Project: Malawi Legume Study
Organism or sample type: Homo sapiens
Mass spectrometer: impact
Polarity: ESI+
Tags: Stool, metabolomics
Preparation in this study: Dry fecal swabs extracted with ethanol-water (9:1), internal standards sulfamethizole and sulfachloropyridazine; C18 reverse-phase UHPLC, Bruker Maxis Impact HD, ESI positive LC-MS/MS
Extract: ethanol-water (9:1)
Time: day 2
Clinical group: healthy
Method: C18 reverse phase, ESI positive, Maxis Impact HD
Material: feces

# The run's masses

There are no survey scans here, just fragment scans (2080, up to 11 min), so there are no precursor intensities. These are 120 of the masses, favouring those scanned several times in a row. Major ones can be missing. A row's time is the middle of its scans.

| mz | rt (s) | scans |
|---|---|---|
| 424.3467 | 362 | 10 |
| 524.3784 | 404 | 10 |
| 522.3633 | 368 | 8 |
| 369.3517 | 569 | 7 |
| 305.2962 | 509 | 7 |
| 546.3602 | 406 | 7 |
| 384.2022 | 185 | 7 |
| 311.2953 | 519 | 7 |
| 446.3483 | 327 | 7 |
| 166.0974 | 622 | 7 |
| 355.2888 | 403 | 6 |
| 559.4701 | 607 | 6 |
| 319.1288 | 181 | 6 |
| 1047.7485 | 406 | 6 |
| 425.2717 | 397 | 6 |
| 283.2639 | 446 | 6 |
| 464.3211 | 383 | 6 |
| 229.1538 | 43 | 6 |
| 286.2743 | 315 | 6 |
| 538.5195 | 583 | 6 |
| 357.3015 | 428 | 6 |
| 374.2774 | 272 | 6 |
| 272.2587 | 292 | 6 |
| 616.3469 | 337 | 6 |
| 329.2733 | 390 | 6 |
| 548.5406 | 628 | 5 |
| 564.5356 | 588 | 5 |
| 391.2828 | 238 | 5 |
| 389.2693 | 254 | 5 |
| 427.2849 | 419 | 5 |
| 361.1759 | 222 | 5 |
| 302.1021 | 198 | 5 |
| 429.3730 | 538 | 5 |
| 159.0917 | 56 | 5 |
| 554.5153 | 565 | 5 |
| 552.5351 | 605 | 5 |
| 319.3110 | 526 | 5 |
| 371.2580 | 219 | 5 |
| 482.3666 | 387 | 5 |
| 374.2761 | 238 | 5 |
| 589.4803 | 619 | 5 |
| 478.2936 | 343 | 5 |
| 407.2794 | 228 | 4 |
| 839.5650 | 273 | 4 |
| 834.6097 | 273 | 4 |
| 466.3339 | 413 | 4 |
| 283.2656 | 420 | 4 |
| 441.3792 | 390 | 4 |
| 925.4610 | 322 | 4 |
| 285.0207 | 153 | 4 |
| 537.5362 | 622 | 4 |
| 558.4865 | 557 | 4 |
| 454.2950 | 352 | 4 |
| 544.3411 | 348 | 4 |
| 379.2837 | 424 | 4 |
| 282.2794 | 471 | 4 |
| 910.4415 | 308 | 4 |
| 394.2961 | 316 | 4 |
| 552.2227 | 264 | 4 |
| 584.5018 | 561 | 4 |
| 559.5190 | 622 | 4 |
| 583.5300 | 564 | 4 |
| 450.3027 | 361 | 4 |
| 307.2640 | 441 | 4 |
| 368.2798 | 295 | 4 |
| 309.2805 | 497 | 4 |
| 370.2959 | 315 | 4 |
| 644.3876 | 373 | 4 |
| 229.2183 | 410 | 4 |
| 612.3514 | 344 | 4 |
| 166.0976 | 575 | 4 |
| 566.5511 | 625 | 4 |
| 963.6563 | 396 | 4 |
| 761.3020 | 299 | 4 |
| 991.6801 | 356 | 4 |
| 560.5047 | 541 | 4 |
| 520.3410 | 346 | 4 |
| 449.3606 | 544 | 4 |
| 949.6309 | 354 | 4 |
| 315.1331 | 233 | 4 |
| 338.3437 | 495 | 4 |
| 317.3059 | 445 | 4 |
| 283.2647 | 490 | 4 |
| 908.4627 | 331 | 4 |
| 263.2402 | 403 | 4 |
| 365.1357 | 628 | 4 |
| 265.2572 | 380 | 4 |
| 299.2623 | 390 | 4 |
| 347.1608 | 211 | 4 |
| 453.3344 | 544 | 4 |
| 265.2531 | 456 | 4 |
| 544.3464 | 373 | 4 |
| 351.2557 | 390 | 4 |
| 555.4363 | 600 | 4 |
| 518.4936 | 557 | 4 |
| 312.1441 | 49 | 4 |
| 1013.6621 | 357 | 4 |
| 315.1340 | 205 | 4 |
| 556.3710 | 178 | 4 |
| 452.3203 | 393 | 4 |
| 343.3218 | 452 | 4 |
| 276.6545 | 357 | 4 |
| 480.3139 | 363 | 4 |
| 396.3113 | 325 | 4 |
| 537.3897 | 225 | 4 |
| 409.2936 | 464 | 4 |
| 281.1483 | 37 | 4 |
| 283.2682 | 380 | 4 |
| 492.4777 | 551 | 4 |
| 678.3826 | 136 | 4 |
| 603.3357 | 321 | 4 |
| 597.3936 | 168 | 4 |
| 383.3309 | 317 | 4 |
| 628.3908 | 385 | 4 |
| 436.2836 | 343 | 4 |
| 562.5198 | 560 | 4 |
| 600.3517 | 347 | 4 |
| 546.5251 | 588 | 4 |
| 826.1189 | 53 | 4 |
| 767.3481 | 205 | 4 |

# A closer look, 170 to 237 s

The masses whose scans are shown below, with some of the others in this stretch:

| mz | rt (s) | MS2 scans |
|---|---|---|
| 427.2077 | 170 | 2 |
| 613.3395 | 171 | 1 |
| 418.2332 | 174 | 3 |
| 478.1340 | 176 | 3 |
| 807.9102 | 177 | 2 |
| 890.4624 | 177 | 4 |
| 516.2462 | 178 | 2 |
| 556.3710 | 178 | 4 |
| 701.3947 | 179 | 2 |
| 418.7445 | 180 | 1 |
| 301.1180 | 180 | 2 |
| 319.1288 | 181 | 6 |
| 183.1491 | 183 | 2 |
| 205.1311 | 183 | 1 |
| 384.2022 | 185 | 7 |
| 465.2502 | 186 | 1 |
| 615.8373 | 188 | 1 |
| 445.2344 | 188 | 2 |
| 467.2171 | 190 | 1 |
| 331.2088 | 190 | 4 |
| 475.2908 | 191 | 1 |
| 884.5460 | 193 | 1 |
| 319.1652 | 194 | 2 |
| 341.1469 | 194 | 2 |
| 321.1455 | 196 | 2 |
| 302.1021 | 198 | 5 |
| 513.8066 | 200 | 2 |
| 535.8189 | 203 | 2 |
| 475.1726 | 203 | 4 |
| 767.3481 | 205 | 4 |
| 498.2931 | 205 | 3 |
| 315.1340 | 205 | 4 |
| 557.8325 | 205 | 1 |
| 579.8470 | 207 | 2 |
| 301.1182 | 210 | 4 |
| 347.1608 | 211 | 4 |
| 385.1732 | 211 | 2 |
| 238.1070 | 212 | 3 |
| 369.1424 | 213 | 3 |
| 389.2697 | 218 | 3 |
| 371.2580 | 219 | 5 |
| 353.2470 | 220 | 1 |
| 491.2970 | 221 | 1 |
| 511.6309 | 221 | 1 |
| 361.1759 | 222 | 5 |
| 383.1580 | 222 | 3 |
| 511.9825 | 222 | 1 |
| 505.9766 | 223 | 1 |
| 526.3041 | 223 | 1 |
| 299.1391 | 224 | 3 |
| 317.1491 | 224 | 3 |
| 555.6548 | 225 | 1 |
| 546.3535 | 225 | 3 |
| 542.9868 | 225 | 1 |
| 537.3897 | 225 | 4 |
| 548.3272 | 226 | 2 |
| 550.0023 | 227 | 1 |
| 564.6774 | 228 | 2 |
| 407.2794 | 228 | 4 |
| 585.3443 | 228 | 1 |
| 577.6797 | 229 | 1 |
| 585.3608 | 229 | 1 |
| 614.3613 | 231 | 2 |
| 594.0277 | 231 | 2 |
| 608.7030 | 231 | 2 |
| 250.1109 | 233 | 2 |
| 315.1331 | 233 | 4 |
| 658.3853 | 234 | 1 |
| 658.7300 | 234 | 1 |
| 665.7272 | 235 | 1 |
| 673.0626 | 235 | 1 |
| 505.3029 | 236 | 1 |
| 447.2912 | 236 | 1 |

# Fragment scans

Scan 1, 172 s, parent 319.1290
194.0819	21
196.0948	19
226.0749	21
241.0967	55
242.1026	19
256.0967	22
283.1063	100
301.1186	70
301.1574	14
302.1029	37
Likely formula C16H18N2O5 ([M+H]+, ion C16H19N2O5+). Estimated probability 0.82.
Peak formulas, by exact mass:
  302.1029 = C16H16NO5+ loss of NH3
  301.1186 = C16H17N2O4+ loss of H2O
  283.1063 = C16H15N2O3+ loss of 2 H2O
  256.0967 = C15H14NO3+ loss of CH5NO2
  241.0967 = C14H13N2O2+ loss of C2H6O3
  196.0948 = C10H14NO3+
  194.0819 = C10H12NO3+

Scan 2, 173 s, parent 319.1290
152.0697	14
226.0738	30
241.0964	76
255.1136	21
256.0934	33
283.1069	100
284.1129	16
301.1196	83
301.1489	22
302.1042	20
Likely formula C16H18N2O5 ([M+H]+, ion C16H19N2O5+). Estimated probability 0.82.
Peak formulas, by exact mass:
  302.1042 = C16H16NO5+ loss of NH3
  301.1196 = C16H17N2O4+ loss of H2O
  283.1069 = C16H15N2O3+ loss of 2 H2O
  255.1136 = C15H15N2O2+ loss of CH2O2 + H2O
  241.0964 = C14H13N2O2+ loss of C2H6O3
  152.0697 = C8H10NO2+

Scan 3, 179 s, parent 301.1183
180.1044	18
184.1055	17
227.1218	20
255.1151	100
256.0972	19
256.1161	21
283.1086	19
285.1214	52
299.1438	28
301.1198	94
Appears at about the same time as scan 1, and together they fit one molecule, C16H18N2O5, as [M+H]+ there and [M+H-H2O]+ here. The ion is then C16H17N2O4+.

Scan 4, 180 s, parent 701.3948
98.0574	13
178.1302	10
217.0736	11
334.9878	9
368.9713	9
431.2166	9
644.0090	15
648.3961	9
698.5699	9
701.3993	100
Best ion formula, uncertain: C30H62NaO16+. Another ion of the same compound would help confirm this.

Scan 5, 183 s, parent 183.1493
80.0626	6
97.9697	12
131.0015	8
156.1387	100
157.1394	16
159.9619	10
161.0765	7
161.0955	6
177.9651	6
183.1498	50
Likely formula C10H18N2O ([M+H]+, ion C10H19N2O+). This scan alone may not settle the call. Estimated probability 0.92.
Peak formulas, by exact mass:
  183.1498 = C10H19N2O+ precursor
  156.1387 = C9H18NO+ loss of HCN

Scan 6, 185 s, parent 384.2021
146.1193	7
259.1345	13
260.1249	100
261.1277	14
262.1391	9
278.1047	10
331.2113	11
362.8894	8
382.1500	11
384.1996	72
Fragments with one fitting formula: 146.1193 C7H16NO2+. No formula scored well. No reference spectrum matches.

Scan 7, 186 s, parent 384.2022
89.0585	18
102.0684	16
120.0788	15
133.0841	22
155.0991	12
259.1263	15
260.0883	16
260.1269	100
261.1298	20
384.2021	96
Fragments with one fitting formula: 89.0585 C4H9O2+. Commonly read as 89.0585 (polyethylene glycol unit), though other structures fit. No formula scored well. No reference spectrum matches.

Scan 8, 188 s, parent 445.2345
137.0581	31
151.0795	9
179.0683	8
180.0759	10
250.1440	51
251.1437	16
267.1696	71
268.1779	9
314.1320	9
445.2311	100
Tentatively JBIR-94, COc1cc(CCC(=O)NCCCCNC(=O)CCc2ccc(O)c(OC)c2)ccc1O or a related isomer (C24H32N2O6, [M+H]+). Estimated probability 0.50.
Peak formulas, by exact mass:
  445.2311 = C24H33N2O6+ precursor
  267.1696 = C14H23N2O3+
  251.1437 = C18H19O+
  250.1440 = C14H20NO3+
  137.0581 = C8H9O2+
Possible structures for C24H32N2O6 [M+H]+ (probability):
  JBIR-94, COc1cc(CCC(=O)NCCCCNC(=O)CCc2ccc(O)c(OC)c2)ccc1O (40%)
  COc1ccc(CC(=O)NCCCCNC(=O)Cc2ccc(OC)c(OC)c2)cc1OC (5%)
  something else (55%)

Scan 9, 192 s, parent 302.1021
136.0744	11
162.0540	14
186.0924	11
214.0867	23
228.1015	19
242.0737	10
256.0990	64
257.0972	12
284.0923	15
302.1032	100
Best ion formula, uncertain: C16H16NO5+. Estimated probability 0.54.
Peak formulas, by exact mass:
  302.1032 = C16H16NO5+ precursor
  284.0923 = C16H14NO4+ loss of H2O
  256.0990 = C15H14NO3+ loss of CH2O2
  228.1015 = C14H14NO2+ loss of C2H2O3
  214.0867 = C13H12NO2+ loss of C3H4O3
  186.0924 = C12H12NO+
  162.0540 = C9H8NO2+
  136.0744 = C8H10NO+

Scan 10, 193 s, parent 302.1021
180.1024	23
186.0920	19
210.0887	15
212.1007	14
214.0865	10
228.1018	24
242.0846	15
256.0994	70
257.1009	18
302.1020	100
Composition C16H16NO5+; not identified further. This scan alone may not settle the call. Estimated probability 0.90.
Peak formulas, by exact mass:
  302.1020 = C16H16NO5+ precursor
  256.0994 = C15H14NO3+ loss of CH2O2
  228.1018 = C14H14NO2+ loss of C2H2O3
  214.0865 = C13H12NO2+ loss of C3H4O3
  186.0920 = C12H12NO+

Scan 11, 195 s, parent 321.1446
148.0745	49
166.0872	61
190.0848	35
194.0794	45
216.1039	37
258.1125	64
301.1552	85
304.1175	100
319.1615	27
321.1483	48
Composition C16H21N2O5+; not identified further. Estimated probability 0.92.
Peak formulas, by exact mass:
  321.1483 = C16H21N2O5+ precursor
  304.1175 = C16H18NO5+ loss of NH3
  258.1125 = C15H16NO3+ loss of CH5NO2
  216.1039 = C13H14NO2+
  194.0794 = C10H12NO3+
  190.0848 = C11H12NO2+
  166.0872 = C9H12NO2+
  148.0745 = C9H10NO+

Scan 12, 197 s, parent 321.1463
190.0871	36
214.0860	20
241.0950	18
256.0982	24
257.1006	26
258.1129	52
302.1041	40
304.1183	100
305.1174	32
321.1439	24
Best ion formula, uncertain: C16H21N2O5+. This scan alone may not settle the call. Estimated probability 0.87.
Peak formulas, by exact mass:
  321.1439 = C16H21N2O5+ precursor
  304.1183 = C16H18NO5+ loss of NH3
  258.1129 = C15H16NO3+ loss of CH5NO2
  256.0982 = C15H14NO3+
  214.0860 = C13H12NO2+
  190.0871 = C11H12NO2+

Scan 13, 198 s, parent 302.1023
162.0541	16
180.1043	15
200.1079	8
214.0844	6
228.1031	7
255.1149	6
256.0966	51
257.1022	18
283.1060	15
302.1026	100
Likely formula C16H15NO5 ([M+H]+, ion C16H16NO5+). This scan alone may not settle the call. Estimated probability 0.70.
Peak formulas, by exact mass:
  302.1026 = C16H16NO5+ precursor
  256.0966 = C15H14NO3+ loss of CH2O2
  228.1031 = C14H14NO2+ loss of C2H2O3
  214.0844 = C13H12NO2+ loss of C3H4O3
  200.1079 = C13H14NO+
  162.0541 = C9H8NO2+

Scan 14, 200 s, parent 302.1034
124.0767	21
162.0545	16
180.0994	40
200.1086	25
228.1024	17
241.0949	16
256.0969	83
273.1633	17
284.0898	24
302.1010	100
Best ion formula, uncertain: C16H16NO5+. Estimated probability 0.60.
Peak formulas, by exact mass:
  302.1010 = C16H16NO5+ precursor
  284.0898 = C16H14NO4+ loss of H2O
  256.0969 = C15H14NO3+ loss of CH2O2
  228.1024 = C14H14NO2+ loss of C2H2O3
  200.1086 = C13H14NO+
  162.0545 = C9H8NO2+
  124.0767 = C7H10NO+

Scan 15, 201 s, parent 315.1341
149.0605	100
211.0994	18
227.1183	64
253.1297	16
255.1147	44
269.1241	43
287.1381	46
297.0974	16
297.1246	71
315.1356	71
Likely formula C17H18N2O4 ([M+H]+, ion C17H19N2O4+). Estimated probability 0.76.
Peak formulas, by exact mass:
  315.1356 = C17H19N2O4+ precursor
  297.1246 = C17H17N2O3+ loss of H2O
  287.1381 = C16H19N2O3+ loss of CO
  255.1147 = C15H15N2O2+ loss of C2H4O2
  227.1183 = C14H15N2O+ loss of C3H4O3
  149.0605 = C9H9O2+

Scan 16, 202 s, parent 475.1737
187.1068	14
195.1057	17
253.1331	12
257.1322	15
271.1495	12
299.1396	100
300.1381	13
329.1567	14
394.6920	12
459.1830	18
Precursor loses C6H8O6 to 299.1396. No formula scored well. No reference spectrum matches.

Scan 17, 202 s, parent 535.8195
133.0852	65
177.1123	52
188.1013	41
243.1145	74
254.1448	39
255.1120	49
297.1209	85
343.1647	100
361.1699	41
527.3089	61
No formula scored well. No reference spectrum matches.

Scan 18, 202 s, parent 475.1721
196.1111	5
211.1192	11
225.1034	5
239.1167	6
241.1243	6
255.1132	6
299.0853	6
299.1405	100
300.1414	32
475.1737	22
Precursor loses C6H8O6 to 299.1405. No formula scored well. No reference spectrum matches.

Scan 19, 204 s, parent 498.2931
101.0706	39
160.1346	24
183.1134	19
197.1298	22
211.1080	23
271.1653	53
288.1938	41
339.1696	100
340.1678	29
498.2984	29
Fragments with one fitting formula: 160.1346 C8H18NO2+, 101.0706 C4H9N2O+. No formula scored well. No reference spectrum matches.

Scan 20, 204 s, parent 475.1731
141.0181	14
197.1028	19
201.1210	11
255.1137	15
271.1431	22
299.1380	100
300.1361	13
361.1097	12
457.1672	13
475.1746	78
Precursor loses C6H8O6 to 299.1380. No formula scored well. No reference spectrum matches.

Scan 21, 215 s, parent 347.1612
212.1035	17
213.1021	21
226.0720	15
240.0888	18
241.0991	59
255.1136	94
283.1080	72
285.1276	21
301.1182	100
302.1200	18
Likely formula C18H22N2O5 ([M+H]+, ion C18H23N2O5+). Estimated probability 0.92.
Peak formulas, by exact mass:
  301.1182 = C16H17N2O4+ loss of C2H6O
  283.1080 = C16H15N2O3+
  255.1136 = C15H15N2O2+ loss of C3H8O3
  241.0991 = C14H13N2O2+
  226.0720 = C10H12NO5+
  213.1021 = C13H13N2O+

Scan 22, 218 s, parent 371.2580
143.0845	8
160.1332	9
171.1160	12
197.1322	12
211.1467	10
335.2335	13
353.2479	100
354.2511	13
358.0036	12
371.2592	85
Composition C24H35O3+; not identified further. Estimated probability 0.98.
Peak formulas, by exact mass:
  371.2592 = C24H35O3+ precursor
  353.2479 = C24H33O2+ loss of H2O
  335.2335 = C24H31O+ loss of 2 H2O
  211.1467 = C16H19+
  197.1322 = C15H17+
  171.1160 = C13H15+
  143.0845 = C11H11+

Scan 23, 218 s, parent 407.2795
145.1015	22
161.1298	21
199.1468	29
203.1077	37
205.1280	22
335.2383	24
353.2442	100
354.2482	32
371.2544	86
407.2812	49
Composition C24H39O5+; not identified further. Estimated probability 0.97.
Peak formulas, by exact mass:
  407.2812 = C24H39O5+ precursor
  371.2544 = C24H35O3+ loss of 2 H2O
  353.2442 = C24H33O2+ loss of 3 H2O
  335.2383 = C24H31O+
  203.1077 = C13H15O2+
  199.1468 = C15H19+
  145.1015 = C11H13+

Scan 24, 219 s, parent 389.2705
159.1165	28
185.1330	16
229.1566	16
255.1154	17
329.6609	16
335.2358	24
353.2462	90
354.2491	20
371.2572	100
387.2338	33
Composition C24H37O4+; not identified further. Estimated probability 1.00. Class: Steroids and steroid derivatives.
Peak formulas, by exact mass:
  371.2572 = C24H35O3+ loss of H2O
  353.2462 = C24H33O2+ loss of 2 H2O
  335.2358 = C24H31O+ loss of 3 H2O
  229.1566 = C16H21O+
  185.1330 = C14H17+
  159.1165 = C12H15+
Possible structures (probability):
  3,12-Diketocholanic acid, CC(CCC(=O)O)C1CCC2C3CCC4CC(=O)CCC4(C)C3CC(=O)C12C as [M+H]+ (7%)
  CC(CCC(=O)O)C1CCC2C3C(O)C(O)C4CC(O)CCC4(C)C3CC(O)C12C as [M+H-2H2O]+ (3%)
  something else (90%)

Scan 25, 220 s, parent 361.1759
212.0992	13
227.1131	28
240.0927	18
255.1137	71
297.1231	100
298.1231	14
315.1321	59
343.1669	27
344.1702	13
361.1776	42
Likely formula C19H24N2O5 ([M+H]+, ion C19H25N2O5+). Estimated probability 0.92.
Peak formulas, by exact mass:
  361.1776 = C19H25N2O5+ precursor
  343.1669 = C19H23N2O4+ loss of H2O
  315.1321 = C17H19N2O4+ loss of C2H6O
  297.1231 = C17H17N2O3+
  255.1137 = C15H15N2O2+

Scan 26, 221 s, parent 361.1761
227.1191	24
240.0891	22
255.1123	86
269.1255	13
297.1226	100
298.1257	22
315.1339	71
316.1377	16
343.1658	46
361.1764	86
Likely formula C19H24N2O5 ([M+H]+, ion C19H25N2O5+). Estimated probability 0.94.
Peak formulas, by exact mass:
  361.1764 = C19H25N2O5+ precursor
  343.1658 = C19H23N2O4+ loss of H2O
  315.1339 = C17H19N2O4+ loss of C2H6O
  297.1226 = C17H17N2O3+
  255.1123 = C15H15N2O2+
  227.1191 = C14H15N2O+

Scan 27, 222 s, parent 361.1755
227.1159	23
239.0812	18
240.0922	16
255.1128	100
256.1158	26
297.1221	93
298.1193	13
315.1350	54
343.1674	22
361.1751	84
Likely formula C19H24N2O5 ([M+H]+, ion C19H25N2O5+). Estimated probability 0.93.
Peak formulas, by exact mass:
  361.1751 = C19H25N2O5+ precursor
  343.1674 = C19H23N2O4+ loss of H2O
  315.1350 = C17H19N2O4+ loss of C2H6O
  297.1221 = C17H17N2O3+
  255.1128 = C15H15N2O2+

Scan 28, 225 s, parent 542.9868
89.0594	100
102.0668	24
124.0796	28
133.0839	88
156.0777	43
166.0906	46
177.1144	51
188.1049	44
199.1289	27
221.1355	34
Fragments with one fitting formula: 89.0594 C4H9O2+. Commonly read as 89.0594 (polyethylene glycol unit), though other structures fit. No formula scored well. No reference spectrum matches.

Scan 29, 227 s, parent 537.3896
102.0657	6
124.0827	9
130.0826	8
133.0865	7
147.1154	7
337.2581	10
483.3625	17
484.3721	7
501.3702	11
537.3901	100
Composition C30H53N2O6+; not identified further. Estimated probability 0.94. Class: Steroids and steroid derivatives.
Peak formulas, by exact mass:
  537.3901 = C30H53N2O6+ precursor
  501.3702 = C30H49N2O4+ loss of 2 H2O
  483.3625 = C30H47N2O3+ loss of 3 H2O
  337.2581 = C17H37O6+
  147.1154 = C11H15+
Possible structures for C30H52N2O6 [M+H]+ (probability):
  Lys-CA, CC(CCC(=O)NC(CCCCN)C(=O)O)C1CCC2C3C(O)CC4CC(O)CCC4(C)C3CC(O)C12C (23%)
  CC(CCC(=O)C(N)(CCCCN)C(=O)O)C1CCC2C3C(O)CC4CC(O)CCC4(C)C3CC(O)C12C (6%)
  something else (71%)

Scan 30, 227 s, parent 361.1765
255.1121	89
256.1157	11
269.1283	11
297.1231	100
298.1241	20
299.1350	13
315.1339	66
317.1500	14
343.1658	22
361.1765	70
Likely formula C19H24N2O5 ([M+H]+, ion C19H25N2O5+). Estimated probability 0.94.
Peak formulas, by exact mass:
  361.1765 = C19H25N2O5+ precursor
  343.1658 = C19H23N2O4+ loss of H2O
  317.1500 = C17H21N2O4+ loss of C2H4O
  315.1339 = C17H19N2O4+ loss of C2H6O
  297.1231 = C17H17N2O3+
  269.1283 = C16H17N2O2+ loss of C3H8O3
  255.1121 = C15H15N2O2+

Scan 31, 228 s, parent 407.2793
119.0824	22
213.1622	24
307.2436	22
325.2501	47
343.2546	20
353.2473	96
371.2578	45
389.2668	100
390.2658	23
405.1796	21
Composition C24H39O5+; not identified further. Estimated probability 0.99. Class: Steroids and steroid derivatives.
Peak formulas, by exact mass:
  389.2668 = C24H37O4+ loss of H2O
  371.2578 = C24H35O3+ loss of 2 H2O
  353.2473 = C24H33O2+ loss of 3 H2O
  325.2501 = C23H33O+
  307.2436 = C23H31+
  213.1622 = C16H21+

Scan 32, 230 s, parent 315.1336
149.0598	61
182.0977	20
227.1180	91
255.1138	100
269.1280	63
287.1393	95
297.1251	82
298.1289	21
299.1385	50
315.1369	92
Composition C17H19N2O4+; not identified further. Estimated probability 1.00. Class: Tetrapyrroles and derivatives.
Peak formulas, by exact mass:
  315.1369 = C17H19N2O4+ precursor
  297.1251 = C17H17N2O3+ loss of H2O
  287.1393 = C16H19N2O3+ loss of CO
  269.1280 = C16H17N2O2+ loss of CH2O2
  255.1138 = C15H15N2O2+ loss of C2H4O2
  227.1180 = C14H15N2O+ loss of C3H4O3
  182.0977 = C13H12N+
  149.0598 = C9H9O2+

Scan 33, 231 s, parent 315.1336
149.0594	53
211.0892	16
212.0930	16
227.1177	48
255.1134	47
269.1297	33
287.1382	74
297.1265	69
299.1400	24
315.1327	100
Composition C17H19N2O4+; not identified further. Estimated probability 1.00. Class: Tetrapyrroles and derivatives.
Peak formulas, by exact mass:
  315.1327 = C17H19N2O4+ precursor
  297.1265 = C17H17N2O3+ loss of H2O
  287.1382 = C16H19N2O3+ loss of CO
  269.1297 = C16H17N2O2+ loss of CH2O2
  255.1134 = C15H15N2O2+ loss of C2H4O2
  227.1177 = C14H15N2O+ loss of C3H4O3
  212.0930 = C10H14NO4+
  149.0594 = C9H9O2+

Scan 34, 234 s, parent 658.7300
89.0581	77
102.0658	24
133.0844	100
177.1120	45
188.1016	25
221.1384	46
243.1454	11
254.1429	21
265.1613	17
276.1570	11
Fragments with one fitting formula: 89.0581 C4H9O2+. Commonly read as 89.0581 (polyethylene glycol unit), though other structures fit. No formula scored well. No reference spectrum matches.

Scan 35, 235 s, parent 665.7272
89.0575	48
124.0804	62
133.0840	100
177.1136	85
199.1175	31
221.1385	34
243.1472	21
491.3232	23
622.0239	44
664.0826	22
No formula scored well. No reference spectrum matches.

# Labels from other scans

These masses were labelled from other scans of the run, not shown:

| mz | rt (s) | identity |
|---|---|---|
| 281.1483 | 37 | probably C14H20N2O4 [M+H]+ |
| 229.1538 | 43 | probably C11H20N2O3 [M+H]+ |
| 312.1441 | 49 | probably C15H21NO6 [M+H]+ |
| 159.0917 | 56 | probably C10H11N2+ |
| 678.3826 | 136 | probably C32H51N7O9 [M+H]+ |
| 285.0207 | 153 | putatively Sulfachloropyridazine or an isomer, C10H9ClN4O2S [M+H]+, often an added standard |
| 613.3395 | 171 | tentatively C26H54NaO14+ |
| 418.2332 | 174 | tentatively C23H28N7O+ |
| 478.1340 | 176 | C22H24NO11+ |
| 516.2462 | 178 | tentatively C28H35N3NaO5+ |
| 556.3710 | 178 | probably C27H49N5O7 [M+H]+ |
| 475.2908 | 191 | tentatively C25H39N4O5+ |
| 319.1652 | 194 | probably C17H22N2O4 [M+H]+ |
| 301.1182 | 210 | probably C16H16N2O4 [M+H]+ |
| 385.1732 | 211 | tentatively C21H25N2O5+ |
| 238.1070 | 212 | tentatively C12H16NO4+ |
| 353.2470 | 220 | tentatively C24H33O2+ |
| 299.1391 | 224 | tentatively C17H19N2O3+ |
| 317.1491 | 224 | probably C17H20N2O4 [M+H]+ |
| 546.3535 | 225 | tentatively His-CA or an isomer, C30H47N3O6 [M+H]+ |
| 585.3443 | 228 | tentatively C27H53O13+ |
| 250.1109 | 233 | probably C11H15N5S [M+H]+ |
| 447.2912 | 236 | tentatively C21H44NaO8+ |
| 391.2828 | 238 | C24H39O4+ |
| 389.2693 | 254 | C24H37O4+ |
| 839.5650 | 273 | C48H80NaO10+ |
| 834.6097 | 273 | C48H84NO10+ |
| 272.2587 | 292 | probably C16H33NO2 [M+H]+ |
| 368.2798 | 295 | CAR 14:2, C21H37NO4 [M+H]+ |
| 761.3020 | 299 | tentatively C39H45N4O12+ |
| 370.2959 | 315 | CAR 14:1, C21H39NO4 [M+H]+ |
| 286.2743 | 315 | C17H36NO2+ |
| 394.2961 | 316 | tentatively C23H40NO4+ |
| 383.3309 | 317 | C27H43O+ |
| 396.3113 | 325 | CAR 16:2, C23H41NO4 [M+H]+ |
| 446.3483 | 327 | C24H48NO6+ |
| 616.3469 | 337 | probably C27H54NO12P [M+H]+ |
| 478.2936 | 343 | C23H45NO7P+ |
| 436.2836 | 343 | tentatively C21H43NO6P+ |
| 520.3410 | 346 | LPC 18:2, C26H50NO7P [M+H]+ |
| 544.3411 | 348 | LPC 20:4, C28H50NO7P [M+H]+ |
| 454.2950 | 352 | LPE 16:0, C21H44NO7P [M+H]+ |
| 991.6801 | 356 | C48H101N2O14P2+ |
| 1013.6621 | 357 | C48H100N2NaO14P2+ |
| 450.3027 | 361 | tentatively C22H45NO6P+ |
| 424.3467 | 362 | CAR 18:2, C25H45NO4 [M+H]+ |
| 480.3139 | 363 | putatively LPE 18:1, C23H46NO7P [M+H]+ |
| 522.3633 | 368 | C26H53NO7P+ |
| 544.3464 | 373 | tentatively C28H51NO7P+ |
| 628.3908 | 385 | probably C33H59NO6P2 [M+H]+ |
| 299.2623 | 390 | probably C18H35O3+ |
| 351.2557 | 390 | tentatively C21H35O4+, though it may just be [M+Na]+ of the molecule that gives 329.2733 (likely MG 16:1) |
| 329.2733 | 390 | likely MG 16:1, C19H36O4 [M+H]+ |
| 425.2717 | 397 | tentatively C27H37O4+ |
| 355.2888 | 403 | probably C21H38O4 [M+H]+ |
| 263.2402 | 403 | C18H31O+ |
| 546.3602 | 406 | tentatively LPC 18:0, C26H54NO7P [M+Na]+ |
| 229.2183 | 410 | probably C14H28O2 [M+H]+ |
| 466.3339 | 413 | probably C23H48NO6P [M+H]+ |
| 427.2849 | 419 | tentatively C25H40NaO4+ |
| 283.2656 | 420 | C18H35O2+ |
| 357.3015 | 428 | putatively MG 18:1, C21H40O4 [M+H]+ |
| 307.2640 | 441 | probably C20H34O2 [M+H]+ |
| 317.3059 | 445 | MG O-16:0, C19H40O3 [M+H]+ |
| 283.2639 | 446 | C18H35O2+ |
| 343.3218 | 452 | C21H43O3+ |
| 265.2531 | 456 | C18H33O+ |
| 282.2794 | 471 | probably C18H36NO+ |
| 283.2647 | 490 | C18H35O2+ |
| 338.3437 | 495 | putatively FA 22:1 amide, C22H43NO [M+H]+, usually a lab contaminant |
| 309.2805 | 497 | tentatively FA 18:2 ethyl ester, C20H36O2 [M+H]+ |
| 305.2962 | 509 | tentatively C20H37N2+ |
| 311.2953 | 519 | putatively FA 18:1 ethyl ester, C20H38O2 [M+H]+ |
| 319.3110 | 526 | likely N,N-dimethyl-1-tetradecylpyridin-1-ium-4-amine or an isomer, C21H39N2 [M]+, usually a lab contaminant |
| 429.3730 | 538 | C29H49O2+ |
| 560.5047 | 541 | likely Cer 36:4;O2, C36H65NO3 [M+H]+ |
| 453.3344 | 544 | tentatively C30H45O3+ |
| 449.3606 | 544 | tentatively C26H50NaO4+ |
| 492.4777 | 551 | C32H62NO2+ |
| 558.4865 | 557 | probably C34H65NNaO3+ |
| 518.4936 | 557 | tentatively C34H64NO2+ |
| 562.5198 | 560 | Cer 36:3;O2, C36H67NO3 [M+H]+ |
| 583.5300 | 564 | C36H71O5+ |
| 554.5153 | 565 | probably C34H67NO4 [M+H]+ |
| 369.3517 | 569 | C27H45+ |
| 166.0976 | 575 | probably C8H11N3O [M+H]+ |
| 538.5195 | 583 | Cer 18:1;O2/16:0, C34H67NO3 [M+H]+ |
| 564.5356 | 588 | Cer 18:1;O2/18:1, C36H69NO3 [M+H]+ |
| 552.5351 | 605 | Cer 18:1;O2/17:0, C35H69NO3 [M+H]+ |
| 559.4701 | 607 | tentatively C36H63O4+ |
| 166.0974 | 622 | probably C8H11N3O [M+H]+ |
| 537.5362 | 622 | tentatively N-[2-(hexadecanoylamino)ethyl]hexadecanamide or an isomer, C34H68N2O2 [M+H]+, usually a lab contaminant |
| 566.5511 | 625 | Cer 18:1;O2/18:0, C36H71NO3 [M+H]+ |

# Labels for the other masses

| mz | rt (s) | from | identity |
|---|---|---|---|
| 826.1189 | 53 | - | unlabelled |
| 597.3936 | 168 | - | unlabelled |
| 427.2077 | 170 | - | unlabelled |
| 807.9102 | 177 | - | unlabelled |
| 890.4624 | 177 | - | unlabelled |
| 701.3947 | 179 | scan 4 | tentatively C30H62NaO16+ |
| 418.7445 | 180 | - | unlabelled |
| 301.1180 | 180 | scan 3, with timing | probably [M+H-H2O]+ of the molecule that gives 319.1288 (C16H18N2O5) |
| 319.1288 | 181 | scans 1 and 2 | probably C16H18N2O5 [M+H]+ |
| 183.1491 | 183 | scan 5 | probably C10H18N2O [M+H]+ |
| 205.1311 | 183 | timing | probably [M+Na]+ of the molecule that gives 183.1491 (C10H18N2O) |
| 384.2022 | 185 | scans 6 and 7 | unlabelled |
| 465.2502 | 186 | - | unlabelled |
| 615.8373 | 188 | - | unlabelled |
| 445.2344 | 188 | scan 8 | tentatively JBIR-94 or an isomer, C24H32N2O6 [M+H]+ |
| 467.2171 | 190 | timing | probably [M+Na]+ of the molecule that gives 445.2344 (tentatively JBIR-94 or an isomer) |
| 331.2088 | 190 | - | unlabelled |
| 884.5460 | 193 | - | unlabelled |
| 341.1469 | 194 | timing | probably [M+Na]+ of the molecule that gives 319.1652 (C17H22N2O4) |
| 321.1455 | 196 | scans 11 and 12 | C16H21N2O5+ |
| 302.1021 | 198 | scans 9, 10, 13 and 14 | probably C16H15NO5 [M+H]+ |
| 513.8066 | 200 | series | likely an ethoxylated polymer, in a series 44.026 Da apart in neutral mass |
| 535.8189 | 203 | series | likely an ethoxylated polymer, in a series 44.026 Da apart in neutral mass |
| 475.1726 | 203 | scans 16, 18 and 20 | unlabelled |
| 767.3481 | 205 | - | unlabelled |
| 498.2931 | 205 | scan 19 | unlabelled |
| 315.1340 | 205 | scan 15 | probably C17H18N2O4 [M+H]+ |
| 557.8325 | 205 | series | likely an ethoxylated polymer, in a series 44.026 Da apart in neutral mass |
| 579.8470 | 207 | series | likely an ethoxylated polymer, in a series 44.026 Da apart in neutral mass |
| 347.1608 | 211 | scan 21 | probably C18H22N2O5 [M+H]+ |
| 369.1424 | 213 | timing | probably [M+Na]+ of the molecule that gives 347.1608 (C18H22N2O5) |
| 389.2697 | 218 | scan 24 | C24H37O4+ |
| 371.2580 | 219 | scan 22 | C24H35O3+ |
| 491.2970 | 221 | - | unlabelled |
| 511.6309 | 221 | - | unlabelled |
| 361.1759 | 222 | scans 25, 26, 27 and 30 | probably C19H24N2O5 [M+H]+ |
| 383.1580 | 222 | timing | probably [M+Na]+ of the molecule that gives 361.1759 (C19H24N2O5) |
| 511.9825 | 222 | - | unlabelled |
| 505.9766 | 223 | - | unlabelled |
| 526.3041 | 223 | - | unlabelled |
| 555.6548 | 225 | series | likely an ethoxylated polymer, in a series 44.026 Da apart in neutral mass |
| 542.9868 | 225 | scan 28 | unlabelled |
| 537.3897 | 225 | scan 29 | C30H53N2O6+ |
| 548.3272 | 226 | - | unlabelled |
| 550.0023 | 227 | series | likely an ethoxylated polymer, in a series 44.026 Da apart in neutral mass |
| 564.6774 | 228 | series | likely an ethoxylated polymer, in a series 44.026 Da apart in neutral mass |
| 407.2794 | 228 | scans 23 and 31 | C24H39O5+ |
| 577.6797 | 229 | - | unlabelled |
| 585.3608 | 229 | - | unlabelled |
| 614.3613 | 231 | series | likely an ethoxylated polymer, in a series 44.026 Da apart in neutral mass |
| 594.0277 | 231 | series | likely an ethoxylated polymer, in a series 44.026 Da apart in neutral mass |
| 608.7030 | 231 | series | likely an ethoxylated polymer, in a series 44.026 Da apart in neutral mass |
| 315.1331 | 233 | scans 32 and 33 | C17H19N2O4+ |
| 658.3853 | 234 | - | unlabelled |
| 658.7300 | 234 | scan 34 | unlabelled |
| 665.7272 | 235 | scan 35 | unlabelled |
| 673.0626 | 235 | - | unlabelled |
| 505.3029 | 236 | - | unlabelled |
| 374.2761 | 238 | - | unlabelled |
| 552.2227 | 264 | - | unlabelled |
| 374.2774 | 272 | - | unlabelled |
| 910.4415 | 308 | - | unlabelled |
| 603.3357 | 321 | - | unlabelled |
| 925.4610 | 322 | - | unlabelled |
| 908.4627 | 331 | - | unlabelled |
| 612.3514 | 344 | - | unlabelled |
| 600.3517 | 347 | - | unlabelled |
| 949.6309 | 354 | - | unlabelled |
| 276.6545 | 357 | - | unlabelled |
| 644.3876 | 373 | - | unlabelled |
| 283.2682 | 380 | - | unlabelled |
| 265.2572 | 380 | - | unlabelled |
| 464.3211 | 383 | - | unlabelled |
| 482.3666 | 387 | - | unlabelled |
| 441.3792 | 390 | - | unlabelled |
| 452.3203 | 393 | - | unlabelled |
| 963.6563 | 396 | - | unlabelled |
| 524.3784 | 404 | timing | probably [M+H]+ of the molecule that gives 546.3602 (tentatively LPC 18:0) |
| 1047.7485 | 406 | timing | probably [2M+H]+ of the molecule that gives 546.3602 (tentatively LPC 18:0) |
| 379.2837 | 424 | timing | probably [M+Na]+ of the molecule that gives 357.3015 (putatively MG 18:1) |
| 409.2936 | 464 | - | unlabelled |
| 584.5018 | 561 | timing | probably [M+Na]+ of the molecule that gives 562.5198 (Cer 36:3;O2) |
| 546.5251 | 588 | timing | probably [M+H-H2O]+ of the molecule that gives 564.5356 (Cer 18:1;O2/18:1) |
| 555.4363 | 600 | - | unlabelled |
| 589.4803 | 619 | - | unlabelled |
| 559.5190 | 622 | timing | probably [M+Na]+ of the molecule that gives 537.5362 (tentatively N-[2-(hexadecanoylamino)ethyl]hexadecanamide or an isomer), usually a lab contaminant |
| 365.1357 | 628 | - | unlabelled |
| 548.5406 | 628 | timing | probably [M+H-H2O]+ of the molecule that gives 566.5511 (Cer 18:1;O2/18:0) |

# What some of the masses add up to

- At 181 s, 2 masses probably come from one molecule, C16H18N2O5: 319.1288 [M+H]+ and 301.1180 [M+H-H2O]+.
- At 183 s, 2 masses probably come from one molecule, C10H18N2O: 183.1491 [M+H]+ and 205.1311 [M+Na]+.
- At 188 s, 2 masses probably come from one molecule, tentatively JBIR-94 or an isomer (C24H32N2O6): 445.2344 [M+H]+ and 467.2171 [M+Na]+.
- At 194 s, 2 masses probably come from one molecule, C17H22N2O4: 319.1652 [M+H]+ and 341.1469 [M+Na]+.
- At 211 s, 2 masses probably come from one molecule, C18H22N2O5: 347.1608 [M+H]+ and 369.1424 [M+Na]+.
- At 222 s, 2 masses probably come from one molecule, C19H24N2O5: 361.1759 [M+H]+ and 383.1580 [M+Na]+.
- At 406 s, 3 masses probably come from one molecule, tentatively LPC 18:0 (C26H54NO7P): 546.3602 [M+Na]+, 524.3784 [M+H]+ and 1047.7485 [2M+H]+.
- At 428 s, 2 masses probably come from one molecule, putatively MG 18:1 (C21H40O4): 357.3015 [M+H]+ and 379.2837 [M+Na]+.
- At 560 s, 2 masses probably come from one molecule, Cer 36:3;O2 (C36H67NO3): 562.5198 [M+H]+ and 584.5018 [M+Na]+.
- At 588 s, 2 masses probably come from one molecule, Cer 18:1;O2/18:1 (C36H69NO3): 564.5356 [M+H]+ and 546.5251 [M+H-H2O]+.
- At 622 s, 2 masses probably come from one molecule, tentatively N-[2-(hexadecanoylamino)ethyl]hexadecanamide or an isomer (C34H68N2O2), usually a lab contaminant: 537.5362 [M+H]+ and 559.5190 [M+Na]+.
- At 625 s, 2 masses probably come from one molecule, Cer 18:1;O2/18:0 (C36H71NO3): 566.5511 [M+H]+ and 548.5406 [M+H-H2O]+.